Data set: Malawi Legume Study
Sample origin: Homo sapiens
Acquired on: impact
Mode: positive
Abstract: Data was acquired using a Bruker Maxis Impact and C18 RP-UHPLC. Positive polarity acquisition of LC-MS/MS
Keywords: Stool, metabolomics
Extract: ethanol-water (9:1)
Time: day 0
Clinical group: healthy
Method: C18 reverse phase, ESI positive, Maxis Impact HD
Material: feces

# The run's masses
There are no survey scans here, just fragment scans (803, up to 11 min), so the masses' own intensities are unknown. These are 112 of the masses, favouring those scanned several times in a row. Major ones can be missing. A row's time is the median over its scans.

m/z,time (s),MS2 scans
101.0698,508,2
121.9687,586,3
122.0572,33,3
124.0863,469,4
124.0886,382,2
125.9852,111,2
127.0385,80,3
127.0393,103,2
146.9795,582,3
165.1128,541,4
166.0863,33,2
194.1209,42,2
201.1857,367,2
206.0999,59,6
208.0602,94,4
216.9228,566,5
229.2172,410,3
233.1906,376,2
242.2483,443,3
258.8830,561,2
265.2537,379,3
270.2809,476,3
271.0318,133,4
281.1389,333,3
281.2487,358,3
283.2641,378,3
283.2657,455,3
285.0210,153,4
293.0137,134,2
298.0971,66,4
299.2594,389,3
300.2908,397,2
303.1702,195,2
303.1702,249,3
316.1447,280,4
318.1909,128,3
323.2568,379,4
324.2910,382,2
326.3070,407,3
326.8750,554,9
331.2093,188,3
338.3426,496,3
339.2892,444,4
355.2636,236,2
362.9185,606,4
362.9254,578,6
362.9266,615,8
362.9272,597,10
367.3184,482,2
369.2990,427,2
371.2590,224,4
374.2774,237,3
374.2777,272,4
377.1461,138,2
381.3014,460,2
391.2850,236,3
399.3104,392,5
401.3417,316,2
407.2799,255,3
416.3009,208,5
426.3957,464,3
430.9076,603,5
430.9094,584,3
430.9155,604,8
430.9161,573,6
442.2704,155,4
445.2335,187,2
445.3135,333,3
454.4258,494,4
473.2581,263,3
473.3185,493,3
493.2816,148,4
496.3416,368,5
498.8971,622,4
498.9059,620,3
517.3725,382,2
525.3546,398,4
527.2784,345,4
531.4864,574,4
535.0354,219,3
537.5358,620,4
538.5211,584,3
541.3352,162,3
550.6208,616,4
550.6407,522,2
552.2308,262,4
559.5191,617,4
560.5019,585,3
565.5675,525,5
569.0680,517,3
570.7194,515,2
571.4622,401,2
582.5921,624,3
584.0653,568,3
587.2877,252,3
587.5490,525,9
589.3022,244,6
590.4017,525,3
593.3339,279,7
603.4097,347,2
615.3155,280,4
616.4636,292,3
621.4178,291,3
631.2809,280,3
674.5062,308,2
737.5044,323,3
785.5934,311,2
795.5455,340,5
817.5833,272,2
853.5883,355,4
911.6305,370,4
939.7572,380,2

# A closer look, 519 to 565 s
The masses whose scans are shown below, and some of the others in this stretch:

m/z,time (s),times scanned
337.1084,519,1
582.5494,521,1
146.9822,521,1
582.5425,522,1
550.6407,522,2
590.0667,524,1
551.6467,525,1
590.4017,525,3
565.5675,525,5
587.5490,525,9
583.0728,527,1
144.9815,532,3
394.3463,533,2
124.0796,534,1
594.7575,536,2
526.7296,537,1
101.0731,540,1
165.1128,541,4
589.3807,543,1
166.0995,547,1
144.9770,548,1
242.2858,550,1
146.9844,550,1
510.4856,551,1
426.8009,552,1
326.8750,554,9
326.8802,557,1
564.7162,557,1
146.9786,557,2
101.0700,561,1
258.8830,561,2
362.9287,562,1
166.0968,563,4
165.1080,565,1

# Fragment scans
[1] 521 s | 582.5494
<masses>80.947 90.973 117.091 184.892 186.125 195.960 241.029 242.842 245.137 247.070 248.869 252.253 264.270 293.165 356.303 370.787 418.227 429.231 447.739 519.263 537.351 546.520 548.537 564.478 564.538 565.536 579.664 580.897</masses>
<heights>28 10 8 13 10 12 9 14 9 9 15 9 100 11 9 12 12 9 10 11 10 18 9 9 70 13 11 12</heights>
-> A weak lead: Cer 36:1;O3, C36H71NO4, [M+H]+.
Annotated peaks:
- 117.091 C6H13O2+
- 264.270 C18H34N+
- 546.520 C36H68NO2+ (2 H2O lost)
- 564.538 C36H70NO3+ (H2O lost)

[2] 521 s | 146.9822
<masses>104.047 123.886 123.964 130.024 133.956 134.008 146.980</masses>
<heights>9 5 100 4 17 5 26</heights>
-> Likely inorganic or metal-containing ion.

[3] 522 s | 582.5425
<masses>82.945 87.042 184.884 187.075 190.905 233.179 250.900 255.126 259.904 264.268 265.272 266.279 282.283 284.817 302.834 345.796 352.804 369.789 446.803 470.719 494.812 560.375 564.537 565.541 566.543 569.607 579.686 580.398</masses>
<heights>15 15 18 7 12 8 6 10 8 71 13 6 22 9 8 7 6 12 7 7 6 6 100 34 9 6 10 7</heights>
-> Likely the lipid Cer 36:1;O3 (C36H71NO4, [M+H]+).
Annotated peaks:
- 264.268 C18H34N+
- 564.537 C36H70NO3+ (H2O lost)

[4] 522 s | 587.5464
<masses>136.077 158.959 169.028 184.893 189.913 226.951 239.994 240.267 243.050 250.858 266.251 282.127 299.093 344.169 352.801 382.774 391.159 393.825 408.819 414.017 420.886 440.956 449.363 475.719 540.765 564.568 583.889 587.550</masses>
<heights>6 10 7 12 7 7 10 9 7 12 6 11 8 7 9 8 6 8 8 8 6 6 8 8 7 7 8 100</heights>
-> Best ion formula, uncertain: C36H72N2NaO2+. This ion alone may not settle the call.

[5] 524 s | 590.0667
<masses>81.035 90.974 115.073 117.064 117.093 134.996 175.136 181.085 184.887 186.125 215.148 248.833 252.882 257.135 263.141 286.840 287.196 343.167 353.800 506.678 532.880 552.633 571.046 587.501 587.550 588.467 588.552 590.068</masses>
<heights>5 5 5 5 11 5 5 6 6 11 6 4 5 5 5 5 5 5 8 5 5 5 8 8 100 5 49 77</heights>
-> Likely inorganic or metal-containing ion.

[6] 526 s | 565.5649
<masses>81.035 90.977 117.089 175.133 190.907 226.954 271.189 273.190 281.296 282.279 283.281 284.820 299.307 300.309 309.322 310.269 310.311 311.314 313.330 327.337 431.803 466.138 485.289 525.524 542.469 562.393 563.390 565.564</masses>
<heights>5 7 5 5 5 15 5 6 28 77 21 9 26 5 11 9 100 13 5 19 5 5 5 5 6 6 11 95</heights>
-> Likely N-[2-(hexadecanoylamino)ethyl]octadecanamide, CCCCCCCCCCCCCCCCCC(=O)NCCNC(=O)CCCCCCCCCCCCCCC or a close isomer (C36H72N2O2, [M+H]+). A better scan would help confirm this.
Annotated peaks:
- 81.035 C5H5O+
- 281.296 C18H37N2+
- 282.279 C18H36NO+
- 299.307 C18H39N2O+
- 310.311 C20H40NO+
- 327.337 C20H43N2O+
- 565.564 precursor

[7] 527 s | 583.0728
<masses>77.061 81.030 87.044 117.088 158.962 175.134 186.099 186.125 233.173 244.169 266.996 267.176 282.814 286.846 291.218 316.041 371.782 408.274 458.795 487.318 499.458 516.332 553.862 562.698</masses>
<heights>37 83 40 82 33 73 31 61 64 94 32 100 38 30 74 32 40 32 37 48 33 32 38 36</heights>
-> Likely inorganic or metal-containing ion. A better scan would help confirm this.

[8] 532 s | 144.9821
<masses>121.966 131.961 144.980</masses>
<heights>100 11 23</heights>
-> Likely inorganic or metal-containing ion.

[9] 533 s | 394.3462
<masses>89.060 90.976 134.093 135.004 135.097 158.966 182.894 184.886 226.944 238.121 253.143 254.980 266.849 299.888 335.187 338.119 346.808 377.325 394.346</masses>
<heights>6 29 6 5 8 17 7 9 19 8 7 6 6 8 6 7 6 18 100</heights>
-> Composition C28H44N+; not identified further. A better scan would help confirm this.

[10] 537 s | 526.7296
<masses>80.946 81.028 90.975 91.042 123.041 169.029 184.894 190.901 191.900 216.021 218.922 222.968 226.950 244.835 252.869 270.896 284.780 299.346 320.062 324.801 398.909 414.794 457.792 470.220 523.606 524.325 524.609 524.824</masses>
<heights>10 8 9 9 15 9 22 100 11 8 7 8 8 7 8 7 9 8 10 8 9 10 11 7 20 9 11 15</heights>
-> Likely inorganic or metal-containing ion. A better scan would help confirm this.

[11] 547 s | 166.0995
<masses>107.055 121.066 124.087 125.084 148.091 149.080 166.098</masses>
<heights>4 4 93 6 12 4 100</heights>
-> Ion C8H12N3O+, likely [M+H]+ of C8H11N3O; structure open.
Candidates for C8H11N3O [M+H]+, with the chance of each:
- CC(=O)Nc1ccc(C)c(N)n1 (in silico) (0.08)
- N-(2,4-diaminophenyl)acetamide, CC(=O)Nc1ccc(N)cc1N (0.08)
- CC(=O)Nc1nc(N)ccc1C (in silico) (0.04)
- CC(=O)Nc1cc(C)cc(N)n1 (in silico) (0.04)
- something else (0.76)
Annotated peaks:
- 124.087 C6H10N3+ (C2H2O lost)
- 166.098 precursor

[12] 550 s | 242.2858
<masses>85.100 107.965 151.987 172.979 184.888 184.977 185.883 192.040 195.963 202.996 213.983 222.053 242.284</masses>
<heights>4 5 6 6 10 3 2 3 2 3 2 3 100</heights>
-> Composition C16H36N+; not identified further. A better scan would help confirm this.

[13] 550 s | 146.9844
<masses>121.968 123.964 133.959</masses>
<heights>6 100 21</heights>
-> Likely inorganic or metal-containing ion.

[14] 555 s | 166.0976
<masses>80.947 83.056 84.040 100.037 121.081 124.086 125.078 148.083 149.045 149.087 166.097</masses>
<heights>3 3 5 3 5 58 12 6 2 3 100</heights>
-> Ion C8H12N3O+, likely [M+H]+ of C8H11N3O; structure open. A better scan would help confirm this.
Candidates for C8H11N3O [M+H]+, with the chance of each:
- N-(2,5-dimethylpyrimidin-4-yl)acetamide, CC(=O)Nc1nc(C)ncc1C (in silico) (0.05)
- N-(2,6-dimethylpyrimidin-4-yl)acetamide, CC(=O)Nc1cc(C)nc(C)n1 (in silico) (0.04)
- N-(4,6-dimethylpyrimidin-2-yl)acetamide, CC(=O)Nc1nc(C)cc(C)n1 (0.04)
- something else (0.87)
Annotated peaks:
- 124.086 C6H10N3+ (C2H2O lost)
- 166.097 precursor

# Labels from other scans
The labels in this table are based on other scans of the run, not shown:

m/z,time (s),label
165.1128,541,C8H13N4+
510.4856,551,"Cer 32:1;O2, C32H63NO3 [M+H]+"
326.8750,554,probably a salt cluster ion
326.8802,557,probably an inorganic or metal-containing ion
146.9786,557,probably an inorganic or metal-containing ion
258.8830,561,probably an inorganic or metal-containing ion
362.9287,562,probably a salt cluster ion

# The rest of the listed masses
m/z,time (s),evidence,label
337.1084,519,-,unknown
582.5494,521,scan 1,"tentatively Cer 36:1;O3, C36H71NO4 [M+H]+"
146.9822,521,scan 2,probably an inorganic or metal-containing ion
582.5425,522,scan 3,"likely Cer 36:1;O3, C36H71NO4 [M+H]+"
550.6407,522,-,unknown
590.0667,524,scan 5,probably an inorganic or metal-containing ion
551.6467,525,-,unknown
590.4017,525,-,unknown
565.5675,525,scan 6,"likely N-[2-(hexadecanoylamino)ethyl]octadecanamide or an isomer, C36H72N2O2 [M+H]+, usually a lab contaminant"
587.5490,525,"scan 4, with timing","probably [M+Na]+ of the molecule that gives 565.5675 (likely N-[2-(hexadecanoylamino)ethyl]octadecanamide or an isomer), usually a lab contaminant"
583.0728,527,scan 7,probably an inorganic or metal-containing ion
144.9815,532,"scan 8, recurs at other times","probably an inorganic or metal-containing ion (perhaps background, or a peak's tail)"
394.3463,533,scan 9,probably C28H44N+
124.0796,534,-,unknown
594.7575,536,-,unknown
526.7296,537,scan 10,probably an inorganic or metal-containing ion
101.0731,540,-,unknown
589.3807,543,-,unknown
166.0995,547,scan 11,probably C8H11N3O [M+H]+
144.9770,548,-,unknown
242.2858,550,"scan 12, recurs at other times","probably C16H36N+ (perhaps background, or a peak's tail)"
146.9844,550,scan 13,probably an inorganic or metal-containing ion
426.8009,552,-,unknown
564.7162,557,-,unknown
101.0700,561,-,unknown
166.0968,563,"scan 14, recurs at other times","probably C8H11N3O [M+H]+ (perhaps background, or a peak's tail)"
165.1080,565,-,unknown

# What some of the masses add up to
- At 525 s, 2 masses probably come from one molecule, likely N-[2-(hexadecanoylamino)ethyl]octadecanamide or an isomer (C36H72N2O2), usually a lab contaminant: 565.5675 [M+H]+ and 587.5490 [M+Na]+.